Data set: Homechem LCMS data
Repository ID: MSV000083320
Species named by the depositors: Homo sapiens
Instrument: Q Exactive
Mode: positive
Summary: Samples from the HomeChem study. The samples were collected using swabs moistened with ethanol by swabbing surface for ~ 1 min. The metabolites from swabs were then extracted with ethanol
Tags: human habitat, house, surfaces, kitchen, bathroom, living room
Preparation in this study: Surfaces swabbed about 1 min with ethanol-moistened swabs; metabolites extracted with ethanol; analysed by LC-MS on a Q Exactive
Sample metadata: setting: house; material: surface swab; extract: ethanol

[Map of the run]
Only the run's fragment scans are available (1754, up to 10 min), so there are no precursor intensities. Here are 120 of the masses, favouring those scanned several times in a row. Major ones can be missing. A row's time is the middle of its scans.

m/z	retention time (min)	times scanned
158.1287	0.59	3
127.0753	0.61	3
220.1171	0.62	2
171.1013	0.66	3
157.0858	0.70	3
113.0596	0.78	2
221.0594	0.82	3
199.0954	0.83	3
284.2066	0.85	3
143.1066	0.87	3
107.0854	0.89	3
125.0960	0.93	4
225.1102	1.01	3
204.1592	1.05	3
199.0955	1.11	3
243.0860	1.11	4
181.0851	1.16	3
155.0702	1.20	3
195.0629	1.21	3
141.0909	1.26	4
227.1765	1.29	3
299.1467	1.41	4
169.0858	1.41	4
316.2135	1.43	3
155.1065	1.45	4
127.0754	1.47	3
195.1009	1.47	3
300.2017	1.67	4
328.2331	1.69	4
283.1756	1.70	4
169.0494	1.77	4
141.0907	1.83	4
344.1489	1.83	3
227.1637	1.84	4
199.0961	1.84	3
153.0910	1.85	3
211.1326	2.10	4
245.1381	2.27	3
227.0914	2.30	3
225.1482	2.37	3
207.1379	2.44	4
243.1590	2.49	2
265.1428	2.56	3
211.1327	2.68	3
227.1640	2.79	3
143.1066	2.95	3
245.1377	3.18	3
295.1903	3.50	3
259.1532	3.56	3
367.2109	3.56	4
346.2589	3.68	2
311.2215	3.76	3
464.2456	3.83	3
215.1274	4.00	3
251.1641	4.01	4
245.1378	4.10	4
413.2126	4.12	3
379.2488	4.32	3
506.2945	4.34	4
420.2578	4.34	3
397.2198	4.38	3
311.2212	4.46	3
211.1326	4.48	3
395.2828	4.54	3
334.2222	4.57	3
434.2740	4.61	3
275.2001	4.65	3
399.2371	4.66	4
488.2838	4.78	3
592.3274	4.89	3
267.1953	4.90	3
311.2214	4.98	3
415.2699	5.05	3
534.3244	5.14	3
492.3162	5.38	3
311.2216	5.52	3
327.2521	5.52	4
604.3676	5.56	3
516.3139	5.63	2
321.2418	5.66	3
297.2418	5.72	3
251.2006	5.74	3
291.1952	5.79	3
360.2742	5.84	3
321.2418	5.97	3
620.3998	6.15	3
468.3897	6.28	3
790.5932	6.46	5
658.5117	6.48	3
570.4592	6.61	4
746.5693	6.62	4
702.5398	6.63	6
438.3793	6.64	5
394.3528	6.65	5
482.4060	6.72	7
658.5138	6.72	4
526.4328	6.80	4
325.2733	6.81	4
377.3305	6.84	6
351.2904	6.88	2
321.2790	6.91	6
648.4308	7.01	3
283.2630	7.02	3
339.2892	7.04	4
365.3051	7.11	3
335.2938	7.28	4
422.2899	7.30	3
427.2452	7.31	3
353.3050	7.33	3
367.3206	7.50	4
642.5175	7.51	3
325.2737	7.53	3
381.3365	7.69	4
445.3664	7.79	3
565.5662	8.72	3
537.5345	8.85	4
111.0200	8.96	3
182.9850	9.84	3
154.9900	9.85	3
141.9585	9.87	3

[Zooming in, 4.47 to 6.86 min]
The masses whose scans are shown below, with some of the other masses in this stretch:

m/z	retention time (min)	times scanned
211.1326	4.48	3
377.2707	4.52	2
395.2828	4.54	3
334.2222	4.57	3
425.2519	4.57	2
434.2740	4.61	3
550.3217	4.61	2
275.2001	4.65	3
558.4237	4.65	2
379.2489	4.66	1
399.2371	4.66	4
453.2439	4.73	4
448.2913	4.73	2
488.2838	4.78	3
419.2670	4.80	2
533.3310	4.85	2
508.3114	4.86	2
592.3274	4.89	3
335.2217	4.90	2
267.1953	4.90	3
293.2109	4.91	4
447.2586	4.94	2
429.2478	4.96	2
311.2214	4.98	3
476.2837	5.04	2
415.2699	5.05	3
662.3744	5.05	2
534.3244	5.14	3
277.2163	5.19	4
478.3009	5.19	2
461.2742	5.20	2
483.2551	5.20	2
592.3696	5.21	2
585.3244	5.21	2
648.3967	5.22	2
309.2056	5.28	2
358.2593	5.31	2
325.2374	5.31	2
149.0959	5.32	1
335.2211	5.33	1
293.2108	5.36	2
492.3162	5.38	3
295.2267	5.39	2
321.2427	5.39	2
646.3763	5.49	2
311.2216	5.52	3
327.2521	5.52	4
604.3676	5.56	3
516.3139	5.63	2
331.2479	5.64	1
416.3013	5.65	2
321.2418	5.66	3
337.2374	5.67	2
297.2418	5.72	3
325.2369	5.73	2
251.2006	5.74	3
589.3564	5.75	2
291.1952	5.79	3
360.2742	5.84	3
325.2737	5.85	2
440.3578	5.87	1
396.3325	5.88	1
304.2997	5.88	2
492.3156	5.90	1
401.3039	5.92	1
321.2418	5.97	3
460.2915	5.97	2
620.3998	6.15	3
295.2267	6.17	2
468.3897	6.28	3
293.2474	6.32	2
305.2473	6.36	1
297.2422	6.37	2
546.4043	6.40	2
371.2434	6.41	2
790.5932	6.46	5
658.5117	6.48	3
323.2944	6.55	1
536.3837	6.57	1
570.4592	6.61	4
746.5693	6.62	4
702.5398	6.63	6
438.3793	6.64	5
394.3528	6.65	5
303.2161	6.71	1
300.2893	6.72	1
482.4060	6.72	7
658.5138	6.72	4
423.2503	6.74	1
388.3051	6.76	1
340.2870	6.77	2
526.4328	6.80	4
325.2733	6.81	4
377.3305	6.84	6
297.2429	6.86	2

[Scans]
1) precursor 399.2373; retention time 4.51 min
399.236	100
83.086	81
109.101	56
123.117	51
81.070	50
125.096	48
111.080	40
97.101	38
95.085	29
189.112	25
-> Composition C21H35O7+; not identified further. This ion alone may not settle the call. (p = 0.92).
Fragment ions:
  399.236 = precursor
  189.112 = C9H17O4+
  123.117 = C9H15+
  111.080 = C7H11O+
  109.101 = C8H13+
  97.101 = C7H13+
  95.085 = C7H11+
  83.086 = C6H11+
  81.070 = C6H9+

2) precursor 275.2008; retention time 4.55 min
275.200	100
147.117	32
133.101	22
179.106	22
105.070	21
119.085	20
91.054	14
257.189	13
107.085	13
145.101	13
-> Composition C18H27O2+; not identified further. (p = 1.00). Likely class: Fatty Acyls.
Fragment ions:
  275.200 = precursor
  257.189 = C18H25O+ (loss of H2O)
  179.106 = C11H15O2+ (loss of C7H12)
  147.117 = C11H15+
  145.101 = C11H13+
  119.085 = C9H11+
  107.085 = C8H11+
  105.070 = C8H9+
  91.054 = C7H7+

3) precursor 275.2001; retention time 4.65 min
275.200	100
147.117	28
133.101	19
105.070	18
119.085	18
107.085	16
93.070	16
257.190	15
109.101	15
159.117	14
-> Composition C18H27O2+; not identified further. (p = 1.00). Likely class: Fatty Acyls.
Fragment ions:
  275.200 = precursor
  257.190 = C18H25O+ (loss of H2O)
  159.117 = C12H15+
  147.117 = C11H15+
  119.085 = C9H11+
  109.101 = C8H13+
  107.085 = C8H11+
  105.070 = C8H9+
  93.070 = C7H9+

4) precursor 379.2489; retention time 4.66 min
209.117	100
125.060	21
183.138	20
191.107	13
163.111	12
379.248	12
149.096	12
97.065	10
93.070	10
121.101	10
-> Composition C22H35O5+; not identified further. (p = 1.00).
Fragment ions:
  379.248 = precursor
  209.117 = C12H17O3+
  191.107 = C12H15O2+
  183.138 = C11H19O2+
  163.111 = C11H15O+
  149.096 = C10H13O+
  125.060 = C7H9O2+
  97.065 = C6H9O+
  93.070 = C7H9+

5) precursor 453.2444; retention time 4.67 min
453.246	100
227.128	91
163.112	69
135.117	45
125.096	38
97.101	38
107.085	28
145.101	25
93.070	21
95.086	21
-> Composition C22H38NaO8+; not identified further. This ion alone may not settle the call. (p = 0.95).
Fragment ions:
  453.246 = precursor
  227.128 = C12H19O4+
  163.112 = C11H15O+
  145.101 = C11H13+
  135.117 = C10H15+
  107.085 = C8H11+
  97.101 = C7H13+
  95.086 = C7H11+
  93.070 = C7H9+

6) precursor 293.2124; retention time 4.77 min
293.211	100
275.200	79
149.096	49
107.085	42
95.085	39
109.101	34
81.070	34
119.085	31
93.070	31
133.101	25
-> Composition C18H29O3+; not identified further. (p = 1.00). Likely class: Fatty Acyls.
Fragment ions:
  293.211 = precursor
  275.200 = C18H27O2+ (loss of H2O)
  149.096 = C10H13O+
  119.085 = C9H11+
  109.101 = C8H13+
  107.085 = C8H11+
  95.085 = C7H11+
  93.070 = C7H9+
  81.070 = C6H9+

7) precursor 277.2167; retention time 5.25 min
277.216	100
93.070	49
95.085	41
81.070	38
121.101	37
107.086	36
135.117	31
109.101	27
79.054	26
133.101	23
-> Composition C18H29O2+; not identified further. (p = 1.00).
Fragment ions:
  277.216 = precursor
  135.117 = C10H15+
  109.101 = C8H13+
  107.086 = C8H11+
  95.085 = C7H11+
  93.070 = C7H9+
  81.070 = C6H9+
  79.054 = C6H7+

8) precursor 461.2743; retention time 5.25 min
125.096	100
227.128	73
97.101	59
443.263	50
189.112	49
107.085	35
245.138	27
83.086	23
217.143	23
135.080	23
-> C23H41O9+; most likely C23H40O9 as [M+H]+. No structure assigned. (p = 0.98). Likely class: Glycerolipids.
Fragment ions:
  443.263 = C23H39O8+ (loss of H2O)
  245.138 = C12H21O5+
  227.128 = C12H19O4+
  217.143 = C11H21O4+
  189.112 = C9H17O4+
  107.085 = C8H11+
  97.101 = C7H13+
  83.086 = C6H11+

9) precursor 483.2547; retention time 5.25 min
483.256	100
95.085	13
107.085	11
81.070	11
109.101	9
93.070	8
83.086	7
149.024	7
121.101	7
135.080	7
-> Elutes with scan 8, and together they fit one molecule, C23H40O9, as [M+H]+ there and [M+Na]+ here. That would make the ion C23H40NaO9+.
Fragment ions:
  483.256 = precursor
  149.024 = C8H5O3+
  109.101 = C8H13+
  107.085 = C8H11+
  95.085 = C7H11+
  93.070 = C7H9+
  83.086 = C6H11+
  81.070 = C6H9+

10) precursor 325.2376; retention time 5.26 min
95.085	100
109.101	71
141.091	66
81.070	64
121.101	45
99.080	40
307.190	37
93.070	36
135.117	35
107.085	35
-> Composition C19H33O4+; not identified further. (p = 0.99).
Fragment ions:
  141.091 = C8H13O2+
  135.117 = C10H15+
  109.101 = C8H13+
  107.085 = C8H11+
  99.080 = C6H11O+
  95.085 = C7H11+
  93.070 = C7H9+
  81.070 = C6H9+

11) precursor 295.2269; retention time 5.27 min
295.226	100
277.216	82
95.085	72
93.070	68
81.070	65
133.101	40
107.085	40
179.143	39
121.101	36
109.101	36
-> Composition C18H31O3+; not identified further. (p = 1.00).
Fragment ions:
  295.226 = precursor
  277.216 = C18H29O2+ (loss of H2O)
  179.143 = C12H19O+
  109.101 = C8H13+
  107.085 = C8H11+
  95.085 = C7H11+
  93.070 = C7H9+
  81.070 = C6H9+

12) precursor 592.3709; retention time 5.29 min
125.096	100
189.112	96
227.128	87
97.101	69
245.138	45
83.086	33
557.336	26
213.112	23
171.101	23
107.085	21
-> C29H54NO11+; most likely C29H50O11 as [M+NH4]+. No structure assigned. (p = 0.96).
Fragment ions:
  245.138 = C12H21O5+
  227.128 = C12H19O4+
  213.112 = C11H17O4+
  189.112 = C9H17O4+
  171.101 = C9H15O3+
  107.085 = C8H11+
  97.101 = C7H13+
  83.086 = C6H11+

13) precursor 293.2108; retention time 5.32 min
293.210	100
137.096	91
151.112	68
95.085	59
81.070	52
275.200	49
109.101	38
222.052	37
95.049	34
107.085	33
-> Composition C18H29O3+; not identified further. (p = 1.00).
Fragment ions:
  293.210 = precursor
  275.200 = C18H27O2+ (loss of H2O)
  151.112 = C10H15O+
  137.096 = C9H13O+
  109.101 = C8H13+
  107.085 = C8H11+
  95.085 = C7H11+
  95.049 = C6H7O+
  81.070 = C6H9+

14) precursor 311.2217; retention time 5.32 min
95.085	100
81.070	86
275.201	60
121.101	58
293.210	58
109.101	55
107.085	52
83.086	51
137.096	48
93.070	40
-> Composition C18H31O4+; not identified further. (p = 1.00). Likely class: Fatty Acyls.
Fragment ions:
  293.210 = C18H29O3+ (loss of H2O)
  275.201 = C18H27O2+ (loss of 2 H2O)
  137.096 = C9H13O+
  109.101 = C8H13+
  107.085 = C8H11+
  95.085 = C7H11+
  93.070 = C7H9+
  83.086 = C6H11+
  81.070 = C6H9+

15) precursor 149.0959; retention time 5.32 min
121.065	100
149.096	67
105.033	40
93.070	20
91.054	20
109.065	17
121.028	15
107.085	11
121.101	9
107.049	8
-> Composition C10H13O+; not identified further. (p = 1.00).
Fragment ions:
  149.096 = precursor
  121.065 = C8H9O+ (loss of C2H4)
  109.065 = C7H9O+ (loss of C3H4)
  107.085 = C8H11+ (loss of C2H2O)
  107.049 = C7H7O+ (loss of C3H6)
  105.033 = C7H5O+ (loss of C3H8)
  93.070 = C7H9+ (loss of C3H4O)
  91.054 = C7H7+ (loss of C3H6O)

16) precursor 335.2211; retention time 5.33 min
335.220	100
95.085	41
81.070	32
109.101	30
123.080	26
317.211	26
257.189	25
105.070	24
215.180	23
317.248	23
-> Composition C20H31O4+; not identified further. (p = 0.99).
Fragment ions:
  335.220 = precursor
  317.211 = C20H29O3+ (loss of H2O)
  257.189 = C18H25O+ (loss of C2H6O3)
  215.180 = C16H23+
  109.101 = C8H13+
  105.070 = C8H9+
  95.085 = C7H11+
  81.070 = C6H9+

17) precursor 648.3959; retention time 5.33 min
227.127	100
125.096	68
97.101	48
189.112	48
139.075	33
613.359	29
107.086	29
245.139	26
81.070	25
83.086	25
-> C32H58NO12+; most likely C32H54O12 as [M+NH4]+. No structure assigned. (p = 0.90).
Fragment ions:
  613.359 = C32H53O11+ (loss of H2O + NH3)
  245.139 = C12H21O5+
  227.127 = C12H19O4+
  189.112 = C9H17O4+
  139.075 = C8H11O2+
  107.086 = C8H11+
  97.101 = C7H13+
  83.086 = C6H11+
  81.070 = C6H9+

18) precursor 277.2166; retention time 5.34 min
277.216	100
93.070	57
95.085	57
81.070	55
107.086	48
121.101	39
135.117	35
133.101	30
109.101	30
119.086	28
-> Composition C18H29O2+; not identified further. Possibly formed in the source. (p = 1.00).
Fragment ions:
  277.216 = precursor
  135.117 = C10H15+
  119.086 = C9H11+
  109.101 = C8H13+
  107.086 = C8H11+
  95.085 = C7H11+
  93.070 = C7H9+
  81.070 = C6H9+

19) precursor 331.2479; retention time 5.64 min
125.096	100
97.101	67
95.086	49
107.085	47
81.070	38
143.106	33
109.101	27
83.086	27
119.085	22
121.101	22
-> Tentative composition C18H35O5+. A better scan would help confirm this. (p = 0.89).
Possible structures for C18H36O6 [M+H-H2O]+ (probability):
  [3-(2,3-dihydroxypropoxy)-2-hydroxypropyl] dodecanoate, CCCCCCCCCCCC(=O)OCC(O)COCC(O)CO: 0.12
  not listed: 0.88
Fragment ions:
  143.106 = C8H15O2+
  119.085 = C9H11+
  109.101 = C8H13+
  107.085 = C8H11+
  97.101 = C7H13+
  95.086 = C7H11+
  83.086 = C6H11+
  81.070 = C6H9+

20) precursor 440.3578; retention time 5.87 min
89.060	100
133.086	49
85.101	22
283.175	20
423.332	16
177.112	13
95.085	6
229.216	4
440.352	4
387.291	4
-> C22H50NO7+; most likely C22H46O7 as [M+NH4]+. No structure assigned. (p = 0.97). Likely class: Organooxygen compounds.
Possible structures for C22H46O7 [M+NH4]+ (probability):
  CCCCCCCCCCOCCOCCOCCOCCOCCOCCO: 0.45
  CC(C)CCCCCCCOCCOCCOCCOCCOCCOCCO: 0.06
  not listed: 0.49
Fragment ions:
  423.332 = C22H47O7+ (loss of NH3)
  283.175 = C12H27O7+
  229.216 = C14H29O2+
  177.112 = C8H17O4+
  95.085 = C7H11+
  89.060 = C4H9O2+
  85.101 = C6H13+

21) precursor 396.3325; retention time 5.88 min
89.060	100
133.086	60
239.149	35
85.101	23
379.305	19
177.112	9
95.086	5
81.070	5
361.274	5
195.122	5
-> C20H46NO6+; most likely C20H42O6 as [M+NH4]+. No structure assigned. (p = 0.95). Likely class: Organooxygen compounds.
Possible structures for C20H42O6 [M+NH4]+ (probability):
  2-[2-[2-[2-(2-decoxyethoxy)ethoxy]ethoxy]ethoxy]ethanol, CCCCCCCCCCOCCOCCOCCOCCOCCO: 0.52
  CCCCC(C)CCCCOCCOCCOCCOCCOCCO: 0.06
  CCCCCCC(C)CCOCCOCCOCCOCCOCCO: 0.05
  CC(C)CCCCCCCOCCOCCOCCOCCOCCO: 0.04
  CCCCCC(C)CCCOCCOCCOCCOCCOCCO: 0.04
  not listed: 0.29
Fragment ions:
  379.305 = C20H43O6+ (loss of NH3)
  239.149 = C10H23O6+
  195.122 = C8H19O5+
  177.112 = C8H17O4+
  95.086 = C7H11+
  89.060 = C4H9O2+
  85.101 = C6H13+
  81.070 = C6H9+

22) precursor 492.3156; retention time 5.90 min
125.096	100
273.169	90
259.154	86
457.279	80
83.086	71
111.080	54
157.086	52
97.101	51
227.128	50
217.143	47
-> C24H46NO9+; most likely C24H42O9 as [M+NH4]+. No structure assigned. (p = 0.93).
Fragment ions:
  457.279 = C24H41O8+ (loss of H2O + NH3)
  273.169 = C14H25O5+
  259.154 = C13H23O5+
  227.128 = C12H19O4+
  217.143 = C11H21O4+
  157.086 = C8H13O3+
  111.080 = C7H11O+
  97.101 = C7H13+
  83.086 = C6H11+

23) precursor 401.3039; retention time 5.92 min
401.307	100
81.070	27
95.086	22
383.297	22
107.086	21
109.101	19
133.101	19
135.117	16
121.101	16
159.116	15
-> Composition C26H41O3+; not identified further. (p = 1.00).
Fragment ions:
  401.307 = precursor
  159.116 = C12H15+
  135.117 = C10H15+
  109.101 = C8H13+
  107.086 = C8H11+
  95.086 = C7H11+
  81.070 = C6H9+

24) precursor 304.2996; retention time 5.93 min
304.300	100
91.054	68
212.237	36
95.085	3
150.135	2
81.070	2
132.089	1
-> Benzododecinium, CCCCCCCCCCCC[N+](C)(C)Cc1ccccc1 or a close isomer (C21H38N, [M]+). (p = 0.97). Likely class: Benzene and substituted derivatives.
Fragment ions:
  304.300 = precursor
  212.237 = C14H30N+ (loss of C7H8)
  95.085 = C7H11+
  91.054 = C7H7+

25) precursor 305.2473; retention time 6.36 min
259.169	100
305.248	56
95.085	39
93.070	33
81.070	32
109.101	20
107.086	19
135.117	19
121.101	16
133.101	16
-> Composition C20H33O2+; not identified further. (p = 1.00).
Fragment ions:
  305.248 = precursor
  135.117 = C10H15+
  109.101 = C8H13+
  107.086 = C8H11+
  95.085 = C7H11+
  93.070 = C7H9+
  81.070 = C6H9+

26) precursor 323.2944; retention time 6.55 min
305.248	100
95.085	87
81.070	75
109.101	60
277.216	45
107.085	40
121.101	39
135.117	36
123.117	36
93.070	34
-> Composition C21H39O2+; not identified further. (p = 0.94).
Fragment ions:
  135.117 = C10H15+
  123.117 = C9H15+
  109.101 = C8H13+
  107.085 = C8H11+
  95.085 = C7H11+
  93.070 = C7H9+
  81.070 = C6H9+

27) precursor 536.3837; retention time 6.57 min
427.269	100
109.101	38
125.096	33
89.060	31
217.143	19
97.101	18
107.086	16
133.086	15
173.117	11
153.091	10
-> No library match. Formula: undetermined. Small ions: 173.117 C9H17O3+, 109.101 C8H13+, 107.086 C8H11+, 97.101 C7H13+, 89.060 C4H9O2+.

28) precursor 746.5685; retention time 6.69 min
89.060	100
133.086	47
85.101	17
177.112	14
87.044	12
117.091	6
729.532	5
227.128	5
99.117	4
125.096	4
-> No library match. Formula: undetermined. Small ions: 89.060 C4H9O2+, 87.044 C4H7O2+, 85.101 C6H13+.

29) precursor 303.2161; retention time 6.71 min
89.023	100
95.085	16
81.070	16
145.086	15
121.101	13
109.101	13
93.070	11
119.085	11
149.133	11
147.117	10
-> Tentative composition C16H31O5+. (p = 0.61).
Fragment ions:
  149.133 = C11H17+
  147.117 = C11H15+
  145.086 = C7H13O3+
  119.085 = C9H11+
  109.101 = C8H13+
  95.085 = C7H11+
  93.070 = C7H9+
  89.023 = C3H5O3+
  81.070 = C6H9+

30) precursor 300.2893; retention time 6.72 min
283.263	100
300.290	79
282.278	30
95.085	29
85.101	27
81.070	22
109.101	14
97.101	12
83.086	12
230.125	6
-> [M+H]+ of C18H37NO2; probably Palmitoylethanolamide, CCCCCCCCCCCCCCCC(=O)NCCO or a near isomer. (p = 0.76). Likely class: Organonitrogen compounds.
Fragment ions:
  300.290 = precursor
  283.263 = C18H35O2+ (loss of NH3)
  282.278 = C18H36NO+ (loss of H2O)
  109.101 = C8H13+
  97.101 = C7H13+
  95.085 = C7H11+
  85.101 = C6H13+
  83.086 = C6H11+
  81.070 = C6H9+

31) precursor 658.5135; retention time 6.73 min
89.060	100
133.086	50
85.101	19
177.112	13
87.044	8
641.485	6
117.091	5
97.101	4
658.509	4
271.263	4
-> [M+NH4]+ of C33H68O11; a weak lead is C13-Alcohol-10-ethoxylate, CCCCCCCCCCCCCOCCOCCOCCOCCOCCOCCOCCOCCOCCOCCO or something close to it. (p = 0.52). Likely class: Organooxygen compounds.
Possible structures for C33H68O11 [M+NH4]+ (probability):
  C13-Alcohol-10-ethoxylate, CCCCCCCCCCCCCOCCOCCOCCOCCOCCOCCOCCOCCOCCOCCO: 0.41
  CC(C)CCCCCCCCCCOCCOCCOCCOCCOCCOCCOCCOCCOCCOCCO: 0.05
  not listed: 0.54
Fragment ions:
  658.509 = precursor
  641.485 = C33H69O11+ (loss of NH3)
  271.263 = C17H35O2+
  177.112 = C8H17O4+
  117.091 = C6H13O2+
  97.101 = C7H13+
  89.060 = C4H9O2+
  87.044 = C4H7O2+
  85.101 = C6H13+

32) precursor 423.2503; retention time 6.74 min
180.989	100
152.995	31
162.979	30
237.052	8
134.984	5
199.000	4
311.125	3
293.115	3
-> Tentatively dibutyl 2-dibutoxyphosphorylbutanedioate, CCCCOC(=O)CC(C(=O)OCCCC)P(=O)(OCCCC)OCCCC (C20H39O7P, [M+H]+). (p = 0.64). Likely class: Organic phosphonic acids and derivatives.
Possible structures for C20H39O7P [M+H]+ (probability):
  dibutyl 2-dibutoxyphosphorylbutanedioate, CCCCOC(=O)CC(C(=O)OCCCC)P(=O)(OCCCC)OCCCC: 0.64
  not listed: 0.36
Fragment ions:
  237.052 = C8H14O6P+
  180.989 = C4H6O6P+
  162.979 = C4H4O5P+
  152.995 = C3H6O5P+
  134.984 = C3H4O4P+

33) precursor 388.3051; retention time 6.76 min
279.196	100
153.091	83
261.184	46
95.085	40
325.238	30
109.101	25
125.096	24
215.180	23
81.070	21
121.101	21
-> C21H42NO5+; most likely C21H38O5 as [M+NH4]+. No structure assigned. (p = 0.78).
Possible structures for C21H38O5 [M+NH4]+ (probability):
  diethyl 9-oxoheptadecanedioate, CCOC(=O)CCCCCCCC(=O)CCCCCCCC(=O)OCC: 0.45
  diethyl 3-methyl-5-oxohexadecanedioate, CCOC(=O)CCCCCCCCCCC(=O)CC(C)CC(=O)OCC: 0.03
  not listed: 0.52
Fragment ions:
  325.238 = C19H33O4+
  153.091 = C9H13O2+
  109.101 = C8H13+
  95.085 = C7H11+
  81.070 = C6H9+

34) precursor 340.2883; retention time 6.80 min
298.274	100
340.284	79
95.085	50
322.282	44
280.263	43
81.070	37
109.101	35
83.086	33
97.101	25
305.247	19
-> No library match. Formula: undetermined. Small ions: 109.101 C8H13+, 97.101 C7H13+, 95.085 C7H11+, 83.086 C6H11+, 81.070 C6H9+.

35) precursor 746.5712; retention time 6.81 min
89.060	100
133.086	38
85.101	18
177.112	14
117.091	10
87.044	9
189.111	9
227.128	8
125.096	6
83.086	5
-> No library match. Formula: undetermined. Small ions: 89.060 C4H9O2+, 87.044 C4H7O2+, 85.101 C6H13+.

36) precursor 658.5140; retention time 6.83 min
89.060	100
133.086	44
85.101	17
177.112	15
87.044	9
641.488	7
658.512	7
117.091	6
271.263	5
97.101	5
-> [M+NH4]+ of C33H68O11; a weak lead is C13-Alcohol-10-ethoxylate, CCCCCCCCCCCCCOCCOCCOCCOCCOCCOCCOCCOCCOCCOCCO or something close to it. (p = 0.52). Likely class: Organooxygen compounds.
Possible structures for C33H68O11 [M+NH4]+ (probability):
  C13-Alcohol-10-ethoxylate, CCCCCCCCCCCCCOCCOCCOCCOCCOCCOCCOCCOCCOCCOCCO: 0.41
  CC(C)CCCCCCCCCCOCCOCCOCCOCCOCCOCCOCCOCCOCCOCCO: 0.05
  not listed: 0.54
Fragment ions:
  658.512 = precursor
  271.263 = C17H35O2+
  177.112 = C8H17O4+
  117.091 = C6H13O2+
  97.101 = C7H13+
  89.060 = C4H9O2+
  87.044 = C4H7O2+
  85.101 = C6H13+

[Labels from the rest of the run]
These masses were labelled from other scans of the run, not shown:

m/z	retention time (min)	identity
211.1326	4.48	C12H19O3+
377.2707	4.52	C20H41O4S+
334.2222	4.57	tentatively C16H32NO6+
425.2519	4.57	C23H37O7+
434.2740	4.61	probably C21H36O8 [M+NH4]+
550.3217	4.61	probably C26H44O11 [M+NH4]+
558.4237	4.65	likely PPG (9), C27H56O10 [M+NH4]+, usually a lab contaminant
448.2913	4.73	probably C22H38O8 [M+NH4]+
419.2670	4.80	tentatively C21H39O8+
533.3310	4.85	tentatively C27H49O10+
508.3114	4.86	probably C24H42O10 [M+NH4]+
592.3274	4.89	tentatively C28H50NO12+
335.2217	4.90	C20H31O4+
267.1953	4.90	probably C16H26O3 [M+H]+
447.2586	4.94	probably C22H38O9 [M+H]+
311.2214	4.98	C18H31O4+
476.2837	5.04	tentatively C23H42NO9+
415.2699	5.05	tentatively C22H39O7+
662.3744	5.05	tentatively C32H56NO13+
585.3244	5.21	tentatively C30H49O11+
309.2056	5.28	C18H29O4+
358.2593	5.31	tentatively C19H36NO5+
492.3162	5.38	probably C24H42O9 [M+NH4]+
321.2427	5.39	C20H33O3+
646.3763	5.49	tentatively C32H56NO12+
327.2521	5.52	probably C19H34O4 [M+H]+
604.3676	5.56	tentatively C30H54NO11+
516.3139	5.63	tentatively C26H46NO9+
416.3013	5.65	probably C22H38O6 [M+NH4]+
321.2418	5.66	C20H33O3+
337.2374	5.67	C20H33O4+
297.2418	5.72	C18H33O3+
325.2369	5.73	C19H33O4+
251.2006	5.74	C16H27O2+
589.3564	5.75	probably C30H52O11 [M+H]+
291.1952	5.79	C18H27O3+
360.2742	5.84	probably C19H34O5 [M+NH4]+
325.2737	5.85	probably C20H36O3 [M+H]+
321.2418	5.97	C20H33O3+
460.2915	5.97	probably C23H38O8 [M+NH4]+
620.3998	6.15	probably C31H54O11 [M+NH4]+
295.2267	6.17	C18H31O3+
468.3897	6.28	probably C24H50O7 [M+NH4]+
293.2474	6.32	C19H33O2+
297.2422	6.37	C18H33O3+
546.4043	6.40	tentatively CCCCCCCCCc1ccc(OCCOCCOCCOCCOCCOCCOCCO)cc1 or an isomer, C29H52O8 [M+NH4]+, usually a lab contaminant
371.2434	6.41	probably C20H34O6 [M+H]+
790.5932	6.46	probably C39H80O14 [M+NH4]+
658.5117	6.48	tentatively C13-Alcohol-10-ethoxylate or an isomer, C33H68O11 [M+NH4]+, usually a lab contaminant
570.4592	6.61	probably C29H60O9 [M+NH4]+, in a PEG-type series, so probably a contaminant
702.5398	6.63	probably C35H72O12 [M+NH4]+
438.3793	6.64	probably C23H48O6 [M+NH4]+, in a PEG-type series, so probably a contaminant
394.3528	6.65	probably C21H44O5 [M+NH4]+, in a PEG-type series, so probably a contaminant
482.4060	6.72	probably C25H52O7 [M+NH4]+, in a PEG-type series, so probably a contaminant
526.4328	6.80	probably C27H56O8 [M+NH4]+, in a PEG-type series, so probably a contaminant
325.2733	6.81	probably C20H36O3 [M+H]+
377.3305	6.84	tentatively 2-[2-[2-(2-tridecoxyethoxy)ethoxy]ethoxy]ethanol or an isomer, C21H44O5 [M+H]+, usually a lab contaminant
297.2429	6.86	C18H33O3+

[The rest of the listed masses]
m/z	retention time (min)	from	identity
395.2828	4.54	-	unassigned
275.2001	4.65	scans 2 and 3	C18H27O2+
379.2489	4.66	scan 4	C22H35O5+
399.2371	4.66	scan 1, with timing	probably [M+H-H2O]+ of the molecule that gives 434.2740 (C21H36O8)
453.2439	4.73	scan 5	probably C22H38NaO8+
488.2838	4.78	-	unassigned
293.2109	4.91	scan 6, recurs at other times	C18H29O3+ (perhaps background, or a peak's tail)
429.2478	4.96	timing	probably [M+H-H2O]+ of the molecule that gives 447.2586 (C22H38O9)
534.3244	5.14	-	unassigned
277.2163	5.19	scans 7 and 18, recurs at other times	C18H29O2+ (perhaps background, or a peak's tail)
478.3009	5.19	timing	probably [M+NH4]+ of the molecule that gives 461.2742 (C23H40O9)
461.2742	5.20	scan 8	probably C23H40O9 [M+H]+
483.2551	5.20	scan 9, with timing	probably [M+Na]+ of the molecule that gives 461.2742 (C23H40O9)
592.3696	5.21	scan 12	probably C29H50O11 [M+NH4]+
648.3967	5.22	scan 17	probably C32H54O12 [M+NH4]+
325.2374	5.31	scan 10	C19H33O4+
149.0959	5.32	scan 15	C10H13O+
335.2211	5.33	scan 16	C20H31O4+
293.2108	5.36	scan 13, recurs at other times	C18H29O3+ (perhaps background, or a peak's tail)
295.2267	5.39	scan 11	C18H31O3+
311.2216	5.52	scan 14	C18H31O4+
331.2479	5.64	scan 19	tentatively C18H35O5+
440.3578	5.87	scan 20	probably C22H46O7 [M+NH4]+
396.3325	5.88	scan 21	probably C20H42O6 [M+NH4]+
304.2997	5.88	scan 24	Benzododecinium or an isomer, C21H38N [M]+, usually a lab contaminant
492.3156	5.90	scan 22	probably C24H42O9 [M+NH4]+
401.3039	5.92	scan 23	C26H41O3+
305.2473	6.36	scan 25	C20H33O2+
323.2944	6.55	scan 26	C21H39O2+
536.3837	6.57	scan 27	unassigned
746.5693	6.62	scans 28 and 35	unassigned
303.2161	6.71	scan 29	tentatively C16H31O5+
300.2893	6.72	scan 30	likely Palmitoylethanolamide or an isomer, C18H37NO2 [M+H]+
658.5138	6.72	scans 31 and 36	tentatively C13-Alcohol-10-ethoxylate or an isomer, C33H68O11 [M+NH4]+, usually a lab contaminant
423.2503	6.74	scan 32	tentatively dibutyl 2-dibutoxyphosphorylbutanedioate, C20H39O7P [M+H]+, usually a lab contaminant
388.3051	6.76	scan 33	probably C21H38O5 [M+NH4]+
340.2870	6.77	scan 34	unassigned

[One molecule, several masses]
- At 4.61 min, 2 masses probably come from one molecule, C21H36O8: 434.2740 [M+NH4]+ and 399.2371 [M+H-H2O]+.
- At 4.94 min, 2 masses probably come from one molecule, C22H38O9: 447.2586 [M+H]+ and 429.2478 [M+H-H2O]+.
- At 5.20 min, 3 masses probably come from one molecule, C23H40O9: 461.2742 [M+H]+, 483.2551 [M+Na]+ and 478.3009 [M+NH4]+.